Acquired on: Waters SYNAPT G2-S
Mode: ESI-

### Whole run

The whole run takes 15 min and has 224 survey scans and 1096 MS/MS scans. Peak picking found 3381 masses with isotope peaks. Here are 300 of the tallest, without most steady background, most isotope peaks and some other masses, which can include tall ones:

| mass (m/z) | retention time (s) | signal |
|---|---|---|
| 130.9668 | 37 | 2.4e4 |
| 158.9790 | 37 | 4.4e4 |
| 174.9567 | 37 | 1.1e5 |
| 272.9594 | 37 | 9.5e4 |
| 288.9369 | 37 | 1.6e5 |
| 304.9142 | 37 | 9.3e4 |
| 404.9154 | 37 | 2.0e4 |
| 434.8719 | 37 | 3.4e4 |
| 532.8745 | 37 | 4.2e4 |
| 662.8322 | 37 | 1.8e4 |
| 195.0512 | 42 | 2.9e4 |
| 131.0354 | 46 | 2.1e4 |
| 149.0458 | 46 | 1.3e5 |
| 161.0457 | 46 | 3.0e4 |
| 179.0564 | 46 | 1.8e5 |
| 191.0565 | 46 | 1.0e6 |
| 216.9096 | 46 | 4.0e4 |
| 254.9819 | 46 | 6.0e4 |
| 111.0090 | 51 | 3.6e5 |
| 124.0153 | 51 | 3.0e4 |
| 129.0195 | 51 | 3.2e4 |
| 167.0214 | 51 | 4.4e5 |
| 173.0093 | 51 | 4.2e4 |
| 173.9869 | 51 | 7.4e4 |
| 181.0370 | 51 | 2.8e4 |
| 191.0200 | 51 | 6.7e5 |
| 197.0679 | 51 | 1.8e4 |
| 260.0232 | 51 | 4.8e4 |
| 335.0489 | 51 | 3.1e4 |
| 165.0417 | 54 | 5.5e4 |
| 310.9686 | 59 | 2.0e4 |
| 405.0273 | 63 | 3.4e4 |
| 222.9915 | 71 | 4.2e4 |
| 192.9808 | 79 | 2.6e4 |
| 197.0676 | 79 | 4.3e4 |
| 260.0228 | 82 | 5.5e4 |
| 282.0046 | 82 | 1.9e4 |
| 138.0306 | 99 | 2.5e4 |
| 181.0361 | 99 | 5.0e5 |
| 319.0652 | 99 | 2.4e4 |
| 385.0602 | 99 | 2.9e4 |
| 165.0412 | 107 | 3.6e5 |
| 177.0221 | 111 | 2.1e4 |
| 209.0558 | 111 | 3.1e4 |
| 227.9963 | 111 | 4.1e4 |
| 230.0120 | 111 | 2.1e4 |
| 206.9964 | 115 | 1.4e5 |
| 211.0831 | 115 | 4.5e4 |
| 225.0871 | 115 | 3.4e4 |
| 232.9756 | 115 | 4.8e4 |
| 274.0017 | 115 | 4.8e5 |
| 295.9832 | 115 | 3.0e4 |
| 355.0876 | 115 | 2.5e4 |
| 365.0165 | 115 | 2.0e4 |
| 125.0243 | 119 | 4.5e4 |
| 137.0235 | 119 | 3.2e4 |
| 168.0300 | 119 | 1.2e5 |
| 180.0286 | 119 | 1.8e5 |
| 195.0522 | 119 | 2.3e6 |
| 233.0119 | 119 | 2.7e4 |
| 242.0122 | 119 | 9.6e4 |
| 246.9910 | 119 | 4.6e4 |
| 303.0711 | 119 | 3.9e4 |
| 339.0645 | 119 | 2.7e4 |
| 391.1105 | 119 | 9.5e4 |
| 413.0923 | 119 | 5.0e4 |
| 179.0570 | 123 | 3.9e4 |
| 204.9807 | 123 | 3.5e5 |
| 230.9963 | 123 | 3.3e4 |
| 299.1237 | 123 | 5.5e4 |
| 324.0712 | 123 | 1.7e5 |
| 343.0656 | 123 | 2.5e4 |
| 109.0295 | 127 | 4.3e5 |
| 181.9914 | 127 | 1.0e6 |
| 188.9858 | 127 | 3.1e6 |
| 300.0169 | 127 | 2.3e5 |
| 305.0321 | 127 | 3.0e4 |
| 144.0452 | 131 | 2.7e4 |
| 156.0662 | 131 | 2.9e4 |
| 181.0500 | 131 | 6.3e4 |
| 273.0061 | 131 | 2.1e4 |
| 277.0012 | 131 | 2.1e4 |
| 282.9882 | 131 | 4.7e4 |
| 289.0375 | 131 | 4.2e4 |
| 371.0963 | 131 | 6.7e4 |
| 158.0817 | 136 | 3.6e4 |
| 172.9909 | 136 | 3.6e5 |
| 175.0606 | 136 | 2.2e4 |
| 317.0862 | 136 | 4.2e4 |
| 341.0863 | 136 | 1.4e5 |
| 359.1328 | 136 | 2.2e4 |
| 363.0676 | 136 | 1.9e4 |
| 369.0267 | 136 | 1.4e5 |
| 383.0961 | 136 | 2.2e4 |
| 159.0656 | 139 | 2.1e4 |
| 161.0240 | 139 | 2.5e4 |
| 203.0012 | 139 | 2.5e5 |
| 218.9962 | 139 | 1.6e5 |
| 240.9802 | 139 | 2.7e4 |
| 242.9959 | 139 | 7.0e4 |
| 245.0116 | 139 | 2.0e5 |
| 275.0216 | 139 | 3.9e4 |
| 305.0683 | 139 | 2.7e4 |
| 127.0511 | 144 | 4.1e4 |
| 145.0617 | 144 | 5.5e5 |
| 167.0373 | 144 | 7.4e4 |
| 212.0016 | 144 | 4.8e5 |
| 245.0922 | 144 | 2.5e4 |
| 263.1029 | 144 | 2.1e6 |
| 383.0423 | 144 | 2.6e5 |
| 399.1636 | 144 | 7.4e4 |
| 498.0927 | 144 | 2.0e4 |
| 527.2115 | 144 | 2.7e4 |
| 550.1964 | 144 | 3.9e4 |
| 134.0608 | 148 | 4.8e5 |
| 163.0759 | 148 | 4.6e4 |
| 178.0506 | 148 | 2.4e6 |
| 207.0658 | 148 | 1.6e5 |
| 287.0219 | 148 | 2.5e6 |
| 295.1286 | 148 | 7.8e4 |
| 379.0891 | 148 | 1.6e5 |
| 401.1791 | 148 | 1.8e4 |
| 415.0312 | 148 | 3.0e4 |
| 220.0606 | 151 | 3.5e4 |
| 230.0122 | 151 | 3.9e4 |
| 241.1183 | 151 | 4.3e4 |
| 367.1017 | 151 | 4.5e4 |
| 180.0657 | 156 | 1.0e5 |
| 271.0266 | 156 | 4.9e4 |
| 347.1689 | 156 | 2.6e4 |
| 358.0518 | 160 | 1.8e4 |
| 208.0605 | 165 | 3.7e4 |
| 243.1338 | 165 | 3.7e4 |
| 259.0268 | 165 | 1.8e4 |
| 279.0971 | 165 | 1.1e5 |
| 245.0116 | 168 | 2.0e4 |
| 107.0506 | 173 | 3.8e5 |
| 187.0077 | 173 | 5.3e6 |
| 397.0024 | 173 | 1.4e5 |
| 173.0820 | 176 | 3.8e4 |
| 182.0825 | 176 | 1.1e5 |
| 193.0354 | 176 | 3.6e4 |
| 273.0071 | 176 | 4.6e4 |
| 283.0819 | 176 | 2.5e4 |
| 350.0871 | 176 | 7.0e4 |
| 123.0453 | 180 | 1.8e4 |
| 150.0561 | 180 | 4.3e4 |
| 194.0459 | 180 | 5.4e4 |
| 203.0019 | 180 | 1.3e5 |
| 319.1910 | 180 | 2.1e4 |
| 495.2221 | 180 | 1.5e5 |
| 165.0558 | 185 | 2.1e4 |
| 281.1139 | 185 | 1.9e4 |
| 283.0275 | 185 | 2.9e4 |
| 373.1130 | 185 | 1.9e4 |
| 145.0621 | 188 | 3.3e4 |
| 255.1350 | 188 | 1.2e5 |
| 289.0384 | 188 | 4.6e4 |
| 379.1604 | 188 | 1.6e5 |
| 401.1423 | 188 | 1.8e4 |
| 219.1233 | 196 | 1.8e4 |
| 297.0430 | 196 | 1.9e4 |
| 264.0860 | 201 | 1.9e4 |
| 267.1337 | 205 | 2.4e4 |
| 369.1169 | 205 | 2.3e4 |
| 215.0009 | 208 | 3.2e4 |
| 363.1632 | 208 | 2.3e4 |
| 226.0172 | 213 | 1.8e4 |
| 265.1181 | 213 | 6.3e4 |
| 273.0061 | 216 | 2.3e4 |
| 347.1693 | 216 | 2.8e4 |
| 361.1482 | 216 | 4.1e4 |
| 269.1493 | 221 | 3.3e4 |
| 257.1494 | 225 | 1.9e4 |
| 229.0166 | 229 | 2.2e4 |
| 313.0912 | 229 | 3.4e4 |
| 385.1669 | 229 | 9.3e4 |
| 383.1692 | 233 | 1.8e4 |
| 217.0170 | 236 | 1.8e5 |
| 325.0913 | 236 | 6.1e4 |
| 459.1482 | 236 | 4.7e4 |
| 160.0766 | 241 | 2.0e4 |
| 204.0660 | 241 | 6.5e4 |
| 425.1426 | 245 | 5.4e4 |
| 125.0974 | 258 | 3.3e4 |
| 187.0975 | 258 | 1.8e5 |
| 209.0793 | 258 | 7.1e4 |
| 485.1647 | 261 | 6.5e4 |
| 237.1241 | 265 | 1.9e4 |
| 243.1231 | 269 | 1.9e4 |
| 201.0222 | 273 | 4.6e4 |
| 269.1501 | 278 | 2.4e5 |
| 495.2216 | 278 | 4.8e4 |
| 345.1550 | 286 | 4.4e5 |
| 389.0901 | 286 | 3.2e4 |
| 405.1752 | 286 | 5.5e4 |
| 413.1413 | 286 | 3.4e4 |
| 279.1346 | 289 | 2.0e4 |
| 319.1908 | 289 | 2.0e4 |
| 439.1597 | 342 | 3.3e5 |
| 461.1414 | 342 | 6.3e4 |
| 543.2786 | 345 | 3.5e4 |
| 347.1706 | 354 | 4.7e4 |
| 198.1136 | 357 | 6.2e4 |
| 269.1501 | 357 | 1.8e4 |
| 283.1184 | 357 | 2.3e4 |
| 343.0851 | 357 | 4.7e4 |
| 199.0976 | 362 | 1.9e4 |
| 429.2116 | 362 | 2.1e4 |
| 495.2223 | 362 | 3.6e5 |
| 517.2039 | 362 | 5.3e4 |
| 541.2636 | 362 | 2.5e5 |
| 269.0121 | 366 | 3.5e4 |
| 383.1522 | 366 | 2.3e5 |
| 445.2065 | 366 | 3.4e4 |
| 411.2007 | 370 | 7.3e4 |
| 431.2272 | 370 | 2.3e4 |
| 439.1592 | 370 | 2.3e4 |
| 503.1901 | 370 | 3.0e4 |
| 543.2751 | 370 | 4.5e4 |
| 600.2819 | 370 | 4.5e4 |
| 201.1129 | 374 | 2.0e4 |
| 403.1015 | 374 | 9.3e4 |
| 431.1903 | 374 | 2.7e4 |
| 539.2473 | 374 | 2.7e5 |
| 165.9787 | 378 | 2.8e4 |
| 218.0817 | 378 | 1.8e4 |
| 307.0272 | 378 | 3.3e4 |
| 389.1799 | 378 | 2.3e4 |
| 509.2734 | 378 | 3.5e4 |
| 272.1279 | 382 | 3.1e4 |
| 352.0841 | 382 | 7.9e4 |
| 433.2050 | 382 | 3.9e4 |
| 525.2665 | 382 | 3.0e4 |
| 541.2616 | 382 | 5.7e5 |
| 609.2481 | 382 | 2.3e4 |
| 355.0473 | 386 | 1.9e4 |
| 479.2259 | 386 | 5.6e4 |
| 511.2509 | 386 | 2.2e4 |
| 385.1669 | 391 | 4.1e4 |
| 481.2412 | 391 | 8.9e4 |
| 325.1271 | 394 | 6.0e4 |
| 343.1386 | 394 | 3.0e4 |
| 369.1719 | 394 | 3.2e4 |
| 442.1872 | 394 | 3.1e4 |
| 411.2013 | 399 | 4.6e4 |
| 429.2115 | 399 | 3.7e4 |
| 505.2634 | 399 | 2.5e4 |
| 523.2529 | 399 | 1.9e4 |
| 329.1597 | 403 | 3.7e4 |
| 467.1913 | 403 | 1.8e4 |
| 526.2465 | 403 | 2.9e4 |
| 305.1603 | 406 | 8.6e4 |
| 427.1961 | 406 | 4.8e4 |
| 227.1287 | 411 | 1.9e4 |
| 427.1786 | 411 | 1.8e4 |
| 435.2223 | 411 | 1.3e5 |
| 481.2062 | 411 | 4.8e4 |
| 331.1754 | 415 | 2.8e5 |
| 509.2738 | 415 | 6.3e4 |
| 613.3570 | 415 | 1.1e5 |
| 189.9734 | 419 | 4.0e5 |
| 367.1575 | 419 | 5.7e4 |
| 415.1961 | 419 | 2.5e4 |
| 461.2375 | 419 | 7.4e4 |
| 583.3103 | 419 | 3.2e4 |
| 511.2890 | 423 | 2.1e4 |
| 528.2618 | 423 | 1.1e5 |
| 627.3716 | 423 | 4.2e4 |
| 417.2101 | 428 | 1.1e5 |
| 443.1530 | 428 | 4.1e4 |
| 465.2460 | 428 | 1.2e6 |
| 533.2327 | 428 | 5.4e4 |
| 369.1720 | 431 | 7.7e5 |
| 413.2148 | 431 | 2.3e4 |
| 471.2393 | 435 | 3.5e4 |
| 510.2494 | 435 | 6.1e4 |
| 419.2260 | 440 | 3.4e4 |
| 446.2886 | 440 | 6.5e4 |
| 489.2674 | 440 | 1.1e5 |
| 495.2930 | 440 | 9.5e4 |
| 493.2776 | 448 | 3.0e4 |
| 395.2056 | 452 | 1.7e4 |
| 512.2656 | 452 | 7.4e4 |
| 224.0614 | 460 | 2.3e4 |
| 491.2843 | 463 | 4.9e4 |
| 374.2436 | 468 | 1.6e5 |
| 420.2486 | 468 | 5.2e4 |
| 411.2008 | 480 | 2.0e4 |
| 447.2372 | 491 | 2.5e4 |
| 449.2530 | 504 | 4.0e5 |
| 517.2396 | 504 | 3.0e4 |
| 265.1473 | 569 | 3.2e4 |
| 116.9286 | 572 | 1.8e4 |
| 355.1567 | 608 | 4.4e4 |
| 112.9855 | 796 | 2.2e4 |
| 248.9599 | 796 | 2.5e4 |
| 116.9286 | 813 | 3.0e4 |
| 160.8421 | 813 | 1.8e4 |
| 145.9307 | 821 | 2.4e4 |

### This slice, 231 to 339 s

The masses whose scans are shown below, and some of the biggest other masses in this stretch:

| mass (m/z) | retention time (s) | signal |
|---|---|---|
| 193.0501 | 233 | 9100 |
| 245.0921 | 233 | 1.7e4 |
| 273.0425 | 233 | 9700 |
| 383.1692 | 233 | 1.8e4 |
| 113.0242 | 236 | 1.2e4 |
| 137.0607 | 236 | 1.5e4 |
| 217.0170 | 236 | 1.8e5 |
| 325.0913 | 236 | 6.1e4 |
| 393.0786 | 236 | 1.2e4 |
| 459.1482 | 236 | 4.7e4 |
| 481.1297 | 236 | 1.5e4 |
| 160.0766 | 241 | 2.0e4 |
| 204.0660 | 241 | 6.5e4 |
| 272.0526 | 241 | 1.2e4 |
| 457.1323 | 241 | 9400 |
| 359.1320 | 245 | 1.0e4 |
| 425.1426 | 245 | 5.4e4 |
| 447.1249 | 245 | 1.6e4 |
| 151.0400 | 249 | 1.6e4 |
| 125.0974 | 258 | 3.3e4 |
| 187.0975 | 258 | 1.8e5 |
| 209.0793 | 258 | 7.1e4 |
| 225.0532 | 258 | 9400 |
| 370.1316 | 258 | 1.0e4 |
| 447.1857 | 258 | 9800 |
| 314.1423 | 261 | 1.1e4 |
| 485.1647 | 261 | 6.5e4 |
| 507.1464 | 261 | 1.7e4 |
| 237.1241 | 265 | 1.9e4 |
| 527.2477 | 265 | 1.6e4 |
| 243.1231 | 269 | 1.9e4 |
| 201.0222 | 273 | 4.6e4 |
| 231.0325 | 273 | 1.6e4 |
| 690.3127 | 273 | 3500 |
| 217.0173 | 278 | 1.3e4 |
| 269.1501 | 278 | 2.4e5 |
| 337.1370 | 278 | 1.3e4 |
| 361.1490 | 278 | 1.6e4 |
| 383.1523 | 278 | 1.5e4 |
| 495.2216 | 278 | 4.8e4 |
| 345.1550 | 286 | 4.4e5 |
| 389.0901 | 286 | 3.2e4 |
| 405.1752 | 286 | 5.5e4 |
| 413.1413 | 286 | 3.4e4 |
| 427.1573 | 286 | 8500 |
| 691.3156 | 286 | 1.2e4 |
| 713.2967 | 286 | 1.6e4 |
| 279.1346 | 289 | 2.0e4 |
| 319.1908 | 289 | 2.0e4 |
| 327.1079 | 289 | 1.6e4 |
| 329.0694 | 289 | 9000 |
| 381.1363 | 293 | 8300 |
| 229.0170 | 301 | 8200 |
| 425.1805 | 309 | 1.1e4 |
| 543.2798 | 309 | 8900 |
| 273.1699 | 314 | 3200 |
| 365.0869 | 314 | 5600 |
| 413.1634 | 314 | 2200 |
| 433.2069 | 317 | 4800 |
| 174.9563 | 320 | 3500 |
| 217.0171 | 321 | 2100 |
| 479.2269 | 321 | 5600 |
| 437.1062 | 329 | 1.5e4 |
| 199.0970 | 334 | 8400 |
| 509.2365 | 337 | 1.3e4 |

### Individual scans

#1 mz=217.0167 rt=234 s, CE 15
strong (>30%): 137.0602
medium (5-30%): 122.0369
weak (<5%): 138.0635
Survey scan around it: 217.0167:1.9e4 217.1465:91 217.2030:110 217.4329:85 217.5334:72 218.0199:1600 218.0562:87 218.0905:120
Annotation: C8H9O5S-; most likely C8H10O5S as [M-H]-. No structure assigned. Class: Organic sulfuric acids and derivatives.
Possible structures for C8H10O5S [M-H]- (probability): 2-methoxy-4-methylphenol sulfate, COc1cc(C)ccc1OS(=O)(=O)O (39%); other (61%)
Peak formulas, by exact mass: 137.0602 C8H9O2-

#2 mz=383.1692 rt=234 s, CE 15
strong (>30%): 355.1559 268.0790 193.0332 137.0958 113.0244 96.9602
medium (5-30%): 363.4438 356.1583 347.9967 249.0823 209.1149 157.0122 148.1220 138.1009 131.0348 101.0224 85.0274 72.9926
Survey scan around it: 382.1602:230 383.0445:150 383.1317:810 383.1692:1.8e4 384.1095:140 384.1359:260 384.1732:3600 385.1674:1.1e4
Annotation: Unassigned.

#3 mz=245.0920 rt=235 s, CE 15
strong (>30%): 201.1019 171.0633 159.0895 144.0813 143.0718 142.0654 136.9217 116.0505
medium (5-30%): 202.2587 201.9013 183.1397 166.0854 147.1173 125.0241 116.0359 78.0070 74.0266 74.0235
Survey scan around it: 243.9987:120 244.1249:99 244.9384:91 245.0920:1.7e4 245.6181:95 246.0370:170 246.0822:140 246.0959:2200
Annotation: C13H13N2O3-; most likely C13H14N2O3 as [M-H]-. No structure assigned.
Peak formulas, by exact mass: 201.1019 C12H13N2O-; 144.0813 C10H10N-; 142.0654 C10H8N-; 125.0241 C6H5O3-; 116.0505 C8H6N-; 116.0359 C4H6NO3-; 74.0235 C2H4NO2-

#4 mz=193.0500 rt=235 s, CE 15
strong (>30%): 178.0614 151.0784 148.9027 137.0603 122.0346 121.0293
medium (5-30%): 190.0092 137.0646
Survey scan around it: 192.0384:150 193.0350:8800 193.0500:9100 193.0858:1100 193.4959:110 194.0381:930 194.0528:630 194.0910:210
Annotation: Composition C10H9O4-; not identified further. This scan alone may not settle the call. Much of the strong signal is not assigned to this ion. The spectrum may be mixed.

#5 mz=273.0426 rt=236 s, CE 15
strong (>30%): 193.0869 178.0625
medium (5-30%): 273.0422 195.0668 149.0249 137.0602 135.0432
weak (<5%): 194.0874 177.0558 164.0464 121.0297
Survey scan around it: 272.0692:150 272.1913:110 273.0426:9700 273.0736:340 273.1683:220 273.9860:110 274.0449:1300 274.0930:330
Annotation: C11H13O6S-; most likely C11H14O6S as [M-H]-. No structure assigned.
Peak formulas, by exact mass: 273.0422 precursor; 195.0668 C10H11O4-; 193.0869 C11H13O3-; 149.0249 C8H5O3-; 137.0602 C8H9O2-

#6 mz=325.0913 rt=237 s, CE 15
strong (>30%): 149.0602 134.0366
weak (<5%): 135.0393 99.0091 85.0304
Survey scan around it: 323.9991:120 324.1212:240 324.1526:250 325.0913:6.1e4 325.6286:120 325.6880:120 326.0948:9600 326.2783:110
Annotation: C15H17O8-; most likely C15H18O8 as [M-H]-. No structure assigned.
Possible structures for C15H18O8 [M-H]- (probability): 4-vinylguaiacol glucuronide, C=Cc1ccc(OC2OC(C(=O)O)C(O)C(O)C2O)c(OC)c1 (45%); other (55%)
Peak formulas, by exact mass: 149.0602 C9H9O2-; 85.0304 C4H5O2-

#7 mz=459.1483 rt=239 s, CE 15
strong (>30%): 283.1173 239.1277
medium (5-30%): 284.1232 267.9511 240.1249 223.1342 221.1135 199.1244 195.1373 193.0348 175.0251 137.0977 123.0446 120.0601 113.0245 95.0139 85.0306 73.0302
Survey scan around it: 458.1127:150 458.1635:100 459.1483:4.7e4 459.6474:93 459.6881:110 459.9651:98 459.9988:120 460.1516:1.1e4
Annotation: Tentative composition C20H27O12-. This scan alone may not settle the call.
Peak formulas, by exact mass: 283.1173 C14H19O6-; 239.1277 C13H19O4-; 223.1342 C13H19O3-; 193.0348 C6H9O7-; 175.0251 C6H7O6-; 137.0977 C9H13O-; 123.0446 C7H7O2-; 113.0245 C5H5O3-; 95.0139 C5H3O2-; 85.0306 C4H5O2-; 73.0302 C3H5O2-

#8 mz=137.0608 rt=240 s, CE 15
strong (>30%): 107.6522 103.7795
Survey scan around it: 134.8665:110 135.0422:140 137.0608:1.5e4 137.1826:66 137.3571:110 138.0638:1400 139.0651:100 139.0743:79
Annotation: Appears at about the same time as scan 1, which has this ion among its fragments, so it may be a piece broken off in the ion source. Going by this scan only: Composition C8H9O2-; not identified further. May be an in-source fragment. Much of the strong signal is not assigned to this ion.

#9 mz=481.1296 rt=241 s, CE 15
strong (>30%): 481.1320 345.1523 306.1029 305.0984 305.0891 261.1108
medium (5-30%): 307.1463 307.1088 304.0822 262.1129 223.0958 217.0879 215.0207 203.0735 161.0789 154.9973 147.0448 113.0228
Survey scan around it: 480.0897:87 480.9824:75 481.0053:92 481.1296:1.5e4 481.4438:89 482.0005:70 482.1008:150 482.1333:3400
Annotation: Tentative composition C20H26NaO12-. This ion alone may not settle the call.
Peak formulas, by exact mass: 481.1320 precursor; 305.0984 C14H18NaO6-; 305.0891 C12H17O9-; 261.1108 C13H18NaO4-; 217.0879 C13H13O3-; 215.0207 C8H7O7-; 154.9973 C4H4NaO5-; 147.0448 C9H7O2-; 113.0228 C3H6NaO3-

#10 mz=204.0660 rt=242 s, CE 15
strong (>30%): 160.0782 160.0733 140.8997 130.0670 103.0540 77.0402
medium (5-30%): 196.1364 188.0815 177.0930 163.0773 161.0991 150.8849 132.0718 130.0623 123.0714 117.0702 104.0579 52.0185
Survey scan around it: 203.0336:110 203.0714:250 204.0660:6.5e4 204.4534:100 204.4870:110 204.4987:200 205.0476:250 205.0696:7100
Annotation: Composition C11H10NO3-; not identified further.

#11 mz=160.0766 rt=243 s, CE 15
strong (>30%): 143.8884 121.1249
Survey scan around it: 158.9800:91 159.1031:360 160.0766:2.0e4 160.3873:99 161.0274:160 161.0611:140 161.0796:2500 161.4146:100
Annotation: Tentative composition C10H10NO-. This scan alone may not settle the call. Much of the strong signal is not assigned to this ion.

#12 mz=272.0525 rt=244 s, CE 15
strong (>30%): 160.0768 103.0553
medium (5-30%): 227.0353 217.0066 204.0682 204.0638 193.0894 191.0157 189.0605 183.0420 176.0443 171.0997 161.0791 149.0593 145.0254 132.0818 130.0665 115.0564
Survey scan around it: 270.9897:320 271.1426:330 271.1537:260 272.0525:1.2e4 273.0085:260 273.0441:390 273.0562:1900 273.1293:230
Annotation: Unknown.

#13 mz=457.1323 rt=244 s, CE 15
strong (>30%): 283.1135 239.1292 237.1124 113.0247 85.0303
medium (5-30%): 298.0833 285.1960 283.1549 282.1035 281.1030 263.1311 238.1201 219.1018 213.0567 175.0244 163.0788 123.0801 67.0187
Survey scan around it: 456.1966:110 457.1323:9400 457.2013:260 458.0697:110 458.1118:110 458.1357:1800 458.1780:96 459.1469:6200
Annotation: Tentative composition C20H25O12-. This ion alone may not settle the call.
Peak formulas, by exact mass: 281.1030 C14H17O6-; 263.1311 C15H19O4-; 239.1292 C13H19O4-; 237.1124 C13H17O4-; 219.1018 C13H15O3-; 213.0567 C13H9O3-; 175.0244 C6H7O6-; 113.0247 C5H5O3-; 85.0303 C4H5O2-; 67.0187 C4H3O-

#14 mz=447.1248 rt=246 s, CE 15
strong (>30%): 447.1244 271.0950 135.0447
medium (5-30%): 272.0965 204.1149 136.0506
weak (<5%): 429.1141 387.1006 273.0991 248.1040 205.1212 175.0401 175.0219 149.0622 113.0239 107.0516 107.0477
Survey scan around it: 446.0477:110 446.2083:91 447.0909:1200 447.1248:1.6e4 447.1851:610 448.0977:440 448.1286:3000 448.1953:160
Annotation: C20H24NaO10-; most likely C20H26O10 as [M+Na-2H]-. No structure assigned. This ion alone may not settle the call.
Peak formulas, by exact mass: 447.1244 precursor; 271.0950 C14H16NaO4-; 175.0219 C4H8NaO6-; 149.0622 C9H9O2-; 135.0447 C8H7O2-; 113.0239 C5H5O3-; 107.0516 C7H7O-

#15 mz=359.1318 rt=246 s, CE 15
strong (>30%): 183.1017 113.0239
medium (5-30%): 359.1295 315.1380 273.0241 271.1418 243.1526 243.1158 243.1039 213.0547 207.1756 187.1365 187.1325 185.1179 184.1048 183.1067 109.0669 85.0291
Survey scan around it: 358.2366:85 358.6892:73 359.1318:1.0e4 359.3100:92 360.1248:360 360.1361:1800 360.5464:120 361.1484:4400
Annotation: Tentative composition C16H23O9-. This scan alone may not settle the call.
Peak formulas, by exact mass: 273.0241 C10H9O9-; 243.1039 C15H15O3-; 213.0547 C13H9O3-; 185.1179 C10H17O3-; 183.1017 C10H15O3-; 113.0239 C5H5O3-; 109.0669 C7H9O-; 85.0291 C4H5O2-

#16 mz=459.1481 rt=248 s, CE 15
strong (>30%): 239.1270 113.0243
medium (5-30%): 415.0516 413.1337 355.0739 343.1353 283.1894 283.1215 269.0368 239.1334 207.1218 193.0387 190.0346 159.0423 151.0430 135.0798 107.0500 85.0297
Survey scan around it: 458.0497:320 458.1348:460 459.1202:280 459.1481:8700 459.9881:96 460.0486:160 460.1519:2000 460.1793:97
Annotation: Tentative composition C20H27O12-. This scan alone may not settle the call.

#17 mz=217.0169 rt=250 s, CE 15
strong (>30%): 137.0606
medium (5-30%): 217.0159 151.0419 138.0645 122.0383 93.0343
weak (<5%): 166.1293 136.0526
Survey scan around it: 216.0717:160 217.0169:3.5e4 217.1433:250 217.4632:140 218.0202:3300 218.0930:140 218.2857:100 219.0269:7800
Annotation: C8H9O5S-; most likely C8H10O5S as [M-H]-. No structure assigned. This scan alone may not settle the call.
Possible structures for C8H10O5S [M-H]- (probability): (5-ethyl-2-hydroxyphenyl)oxidanesulfonic acid, CCc1ccc(O)c(OS(=O)(=O)O)c1 (14%); 2-methoxy-4-methylphenol sulfate, COc1cc(C)ccc1OS(=O)(=O)O (7%); other (79%)
Peak formulas, by exact mass: 217.0159 precursor; 137.0606 C8H9O2-; 93.0343 C6H5O-

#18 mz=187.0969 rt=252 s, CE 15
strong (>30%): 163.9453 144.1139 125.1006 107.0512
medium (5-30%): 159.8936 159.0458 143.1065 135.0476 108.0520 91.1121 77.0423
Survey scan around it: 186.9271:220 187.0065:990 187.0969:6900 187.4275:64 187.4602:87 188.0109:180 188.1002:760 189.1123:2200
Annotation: C9H15O4-; most likely C9H16O4 as [M-H]-. No structure assigned. Much of the strong signal is not assigned to this ion.

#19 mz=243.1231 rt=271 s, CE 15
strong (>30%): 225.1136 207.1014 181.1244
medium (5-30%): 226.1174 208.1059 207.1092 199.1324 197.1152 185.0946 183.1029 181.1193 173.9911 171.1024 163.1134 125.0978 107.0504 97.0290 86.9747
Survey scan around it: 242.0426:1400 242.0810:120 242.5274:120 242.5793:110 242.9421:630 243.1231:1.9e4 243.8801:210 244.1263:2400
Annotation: Formula C12H20O5, ion [M-H]-. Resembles 4-Oxododecanedioic acid (O=C(O)CCCCCCCC(=O)CCC(=O)O) but not peak for peak; possibly an isomer.
Peak formulas, by exact mass: 225.1136 C12H17O4-; 207.1014 C12H15O3-; 199.1324 C11H19O3-; 183.1029 C10H15O3-; 181.1244 C11H17O2-; 163.1134 C11H15O-; 125.0978 C8H13O-; 97.0290 C5H5O2-

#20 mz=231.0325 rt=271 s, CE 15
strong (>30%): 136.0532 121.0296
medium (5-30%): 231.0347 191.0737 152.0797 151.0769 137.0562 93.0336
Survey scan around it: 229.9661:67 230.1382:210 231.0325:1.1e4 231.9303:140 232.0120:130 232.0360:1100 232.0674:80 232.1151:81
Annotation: C9H11O5S-; most likely C9H12O5S as [M-H]-. No structure assigned.
Possible structures for C9H12O5S [M-H]- (probability): (4-ethyl-2-methoxyphenyl)oxidanesulfonic acid, CCc1ccc(OS(=O)(=O)O)c(OC)c1 (45%); other (55%)
Peak formulas, by exact mass: 231.0347 precursor; 151.0769 C9H11O2-; 121.0296 C7H5O2-; 93.0336 C6H5O-

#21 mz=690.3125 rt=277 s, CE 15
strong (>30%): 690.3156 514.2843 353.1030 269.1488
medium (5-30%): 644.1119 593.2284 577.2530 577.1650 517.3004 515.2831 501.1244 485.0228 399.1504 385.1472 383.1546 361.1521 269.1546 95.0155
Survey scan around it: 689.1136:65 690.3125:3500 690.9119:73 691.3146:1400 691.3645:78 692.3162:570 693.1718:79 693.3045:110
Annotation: Mass differences fit C6H8O6 to 514.2843.

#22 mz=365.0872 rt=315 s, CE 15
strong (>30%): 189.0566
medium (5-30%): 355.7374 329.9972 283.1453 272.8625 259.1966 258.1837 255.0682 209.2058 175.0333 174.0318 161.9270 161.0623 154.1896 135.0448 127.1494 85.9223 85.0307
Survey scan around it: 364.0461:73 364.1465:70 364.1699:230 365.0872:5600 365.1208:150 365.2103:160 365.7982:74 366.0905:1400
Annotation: Tentative composition C17H17O9-.
Peak formulas, by exact mass: 255.0682 C15H11O4-; 189.0566 C11H9O3-; 161.0623 C10H9O2-; 135.0448 C8H7O2-; 85.0307 C4H5O2-

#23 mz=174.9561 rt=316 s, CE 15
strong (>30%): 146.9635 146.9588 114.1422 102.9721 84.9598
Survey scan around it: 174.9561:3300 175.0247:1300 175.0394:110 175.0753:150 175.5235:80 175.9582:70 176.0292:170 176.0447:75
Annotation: Tentative composition CH5O6P2-. Much of the strong signal is not assigned to this ion.

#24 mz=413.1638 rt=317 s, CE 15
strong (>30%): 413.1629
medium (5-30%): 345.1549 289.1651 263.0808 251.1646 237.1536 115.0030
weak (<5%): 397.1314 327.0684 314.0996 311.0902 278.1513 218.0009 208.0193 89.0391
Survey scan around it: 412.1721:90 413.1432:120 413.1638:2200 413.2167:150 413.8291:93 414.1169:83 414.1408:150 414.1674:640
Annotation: Tentative composition C20H29O7S-. This scan alone may not settle the call.
Peak formulas, by exact mass: 413.1629 precursor; 397.1314 C19H25O7S-; 251.1646 C15H23O3-; 115.0030 C4H3O4-; 89.0391 C7H5-

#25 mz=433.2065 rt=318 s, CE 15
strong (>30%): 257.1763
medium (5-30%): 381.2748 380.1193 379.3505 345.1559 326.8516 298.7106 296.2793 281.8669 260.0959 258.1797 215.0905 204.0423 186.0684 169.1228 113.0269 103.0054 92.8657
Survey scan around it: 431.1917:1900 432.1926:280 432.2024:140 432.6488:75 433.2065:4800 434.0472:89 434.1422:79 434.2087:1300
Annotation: Tentative composition C20H33O10-. This spectrum alone may not be enough to confirm it.
Peak formulas, by exact mass: 345.1559 C16H25O8-; 257.1763 C14H25O4-; 169.1228 C10H17O2-

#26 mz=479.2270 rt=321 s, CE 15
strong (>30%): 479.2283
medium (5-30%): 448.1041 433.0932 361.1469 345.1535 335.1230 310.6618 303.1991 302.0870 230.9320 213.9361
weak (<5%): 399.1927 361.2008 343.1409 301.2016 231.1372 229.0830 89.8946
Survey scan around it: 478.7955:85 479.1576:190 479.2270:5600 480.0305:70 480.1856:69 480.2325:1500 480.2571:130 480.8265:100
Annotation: No confident match or formula.

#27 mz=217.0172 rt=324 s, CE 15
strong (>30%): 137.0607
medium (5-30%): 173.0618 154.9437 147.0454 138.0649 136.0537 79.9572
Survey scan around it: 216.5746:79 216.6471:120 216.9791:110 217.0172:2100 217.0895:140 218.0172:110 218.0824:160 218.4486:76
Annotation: C8H9O5S-; most likely C8H10O5S as [M-H]-. No structure assigned.
Possible structures for C8H10O5S [M-H]- (probability): 3,6-dihydroxy-2,4-dimethylbenzenesulfonic acid, Cc1cc(O)c(S(=O)(=O)O)c(C)c1O (18%); 2-methoxy-4-methylphenol sulfate, COc1cc(C)ccc1OS(=O)(=O)O (4%); other (78%)
Peak formulas, by exact mass: 137.0607 C8H9O2-

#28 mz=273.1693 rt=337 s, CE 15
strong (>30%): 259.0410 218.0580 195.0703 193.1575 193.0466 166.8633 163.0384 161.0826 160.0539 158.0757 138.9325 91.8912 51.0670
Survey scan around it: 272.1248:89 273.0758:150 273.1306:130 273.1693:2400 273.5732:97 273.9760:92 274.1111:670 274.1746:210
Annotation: Composition C14H25O5-; not identified further. This scan alone may not settle the call. Much of the strong signal is not assigned to this ion.

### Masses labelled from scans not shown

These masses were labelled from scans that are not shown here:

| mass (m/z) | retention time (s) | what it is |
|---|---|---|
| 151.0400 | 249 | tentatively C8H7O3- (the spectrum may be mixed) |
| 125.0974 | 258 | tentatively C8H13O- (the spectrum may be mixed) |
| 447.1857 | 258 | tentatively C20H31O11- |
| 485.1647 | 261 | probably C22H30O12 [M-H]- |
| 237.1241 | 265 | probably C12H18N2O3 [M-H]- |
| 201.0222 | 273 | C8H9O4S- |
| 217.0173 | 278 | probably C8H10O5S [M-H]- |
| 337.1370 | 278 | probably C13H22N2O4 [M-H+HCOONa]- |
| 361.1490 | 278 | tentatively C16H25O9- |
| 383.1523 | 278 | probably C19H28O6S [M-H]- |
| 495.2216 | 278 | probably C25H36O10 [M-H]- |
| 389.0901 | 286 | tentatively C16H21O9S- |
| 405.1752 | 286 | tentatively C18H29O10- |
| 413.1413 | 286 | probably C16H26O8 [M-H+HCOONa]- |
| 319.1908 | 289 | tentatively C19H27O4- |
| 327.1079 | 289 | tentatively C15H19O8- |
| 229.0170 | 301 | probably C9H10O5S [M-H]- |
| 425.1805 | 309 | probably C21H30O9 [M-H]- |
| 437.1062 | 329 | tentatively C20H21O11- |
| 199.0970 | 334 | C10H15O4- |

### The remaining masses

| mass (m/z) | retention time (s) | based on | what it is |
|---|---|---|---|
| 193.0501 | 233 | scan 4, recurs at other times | probably C10H9O4- (the spectrum may be mixed) (perhaps background, or a peak's tail) |
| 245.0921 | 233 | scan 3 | probably C13H14N2O3 [M-H]- |
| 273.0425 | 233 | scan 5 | probably C11H14O6S [M-H]- |
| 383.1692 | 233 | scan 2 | unknown |
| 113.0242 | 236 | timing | probably an in-source fragment of the molecule that gives 459.1482 (tentatively C20H27O12-) |
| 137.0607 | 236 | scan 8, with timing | C8H9O2-, probably an in-source fragment of the molecule that gives 217.0170 (C8H10O5S) |
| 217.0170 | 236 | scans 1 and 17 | probably C8H10O5S [M-H]- |
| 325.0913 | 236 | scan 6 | probably C15H18O8 [M-H]- |
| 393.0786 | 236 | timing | probably [M-H+HCOONa]- of the molecule that gives 325.0913 (C15H18O8) |
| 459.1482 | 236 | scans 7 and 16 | tentatively C20H27O12- |
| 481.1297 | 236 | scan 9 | tentatively C20H26NaO12- |
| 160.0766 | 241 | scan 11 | tentatively C10H10NO- (the spectrum may be mixed) |
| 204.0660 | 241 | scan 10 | probably C11H10NO3- |
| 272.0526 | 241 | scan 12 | unknown |
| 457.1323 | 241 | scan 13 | tentatively C20H25O12- |
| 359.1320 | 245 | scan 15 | tentatively C16H23O9- |
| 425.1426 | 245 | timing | probably [M-H]- of the molecule that gives 447.1249 (C20H26O10) |
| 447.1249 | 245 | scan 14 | probably C20H26O10 [M+Na-2H]- |
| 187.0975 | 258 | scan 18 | probably C9H16O4 [M-H]- (the spectrum may be mixed) |
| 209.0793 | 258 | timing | probably [M+Na-2H]- of the molecule that gives 187.0975 (C9H16O4) |
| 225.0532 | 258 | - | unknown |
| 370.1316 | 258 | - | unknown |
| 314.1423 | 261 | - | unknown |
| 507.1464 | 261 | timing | probably [M+Na-2H]- of the molecule that gives 485.1647 (C22H30O12) |
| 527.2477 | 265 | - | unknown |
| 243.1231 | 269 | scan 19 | tentatively 4-Oxododecanedioic acid or an isomer, C12H20O5 [M-H]- |
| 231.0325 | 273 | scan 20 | probably C9H12O5S [M-H]- |
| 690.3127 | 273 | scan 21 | unknown |
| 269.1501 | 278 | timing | probably [M-H]- of the molecule that gives 337.1370 (C13H22N2O4) |
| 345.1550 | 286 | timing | probably [M-H]- of the molecule that gives 413.1413 (C16H26O8) |
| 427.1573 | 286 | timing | probably [M-H+CH3COONa]- of the molecule that gives 413.1413 (C16H26O8) |
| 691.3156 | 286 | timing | probably [2M-H]- of the molecule that gives 413.1413 (C16H26O8) |
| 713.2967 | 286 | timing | probably [2M+Na-2H]- of the molecule that gives 413.1413 (C16H26O8) |
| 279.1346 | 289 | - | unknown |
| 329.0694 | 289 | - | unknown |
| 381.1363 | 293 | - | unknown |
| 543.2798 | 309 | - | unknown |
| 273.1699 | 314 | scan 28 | probably C14H25O5- (the spectrum may be mixed) |
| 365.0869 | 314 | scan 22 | tentatively C17H17O9- |
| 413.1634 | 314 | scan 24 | tentatively C20H29O7S- |
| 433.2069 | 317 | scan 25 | tentatively C20H33O10- |
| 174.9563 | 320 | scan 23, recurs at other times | tentatively CH5O6P2- (the spectrum may be mixed) (perhaps background, or a peak's tail) |
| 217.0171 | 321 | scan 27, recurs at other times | probably C8H10O5S [M-H]- (perhaps background, or a peak's tail) |
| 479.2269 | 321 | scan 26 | unknown |
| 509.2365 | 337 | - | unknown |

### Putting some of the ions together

- At 236 s, 2 masses probably come from one molecule, C8H10O5S: 217.0170 [M-H]- and 137.0607 fragment.
- At 236 s, 2 masses probably come from one molecule, C15H18O8: 325.0913 [M-H]- and 393.0786 [M-H+HCOONa]-.
- At 245 s, 2 masses probably come from one molecule, C20H26O10: 447.1249 [M+Na-2H]- and 425.1426 [M-H]-.
- At 258 s, 2 masses probably come from one molecule, C9H16O4: 187.0975 [M-H]- and 209.0793 [M+Na-2H]-.
- At 261 s, 2 masses probably come from one molecule, C22H30O12: 485.1647 [M-H]- and 507.1464 [M+Na-2H]-.
- At 278 s, 2 masses probably come from one molecule, C13H22N2O4: 337.1370 [M-H+HCOONa]- and 269.1501 [M-H]-.
- At 286 s, 5 masses probably come from one molecule, C16H26O8: 413.1413 [M-H+HCOONa]-, 345.1550 [M-H]-, 427.1573 [M-H+CH3COONa]-, 691.3156 [2M-H]- and 713.2967 [2M+Na-2H]-.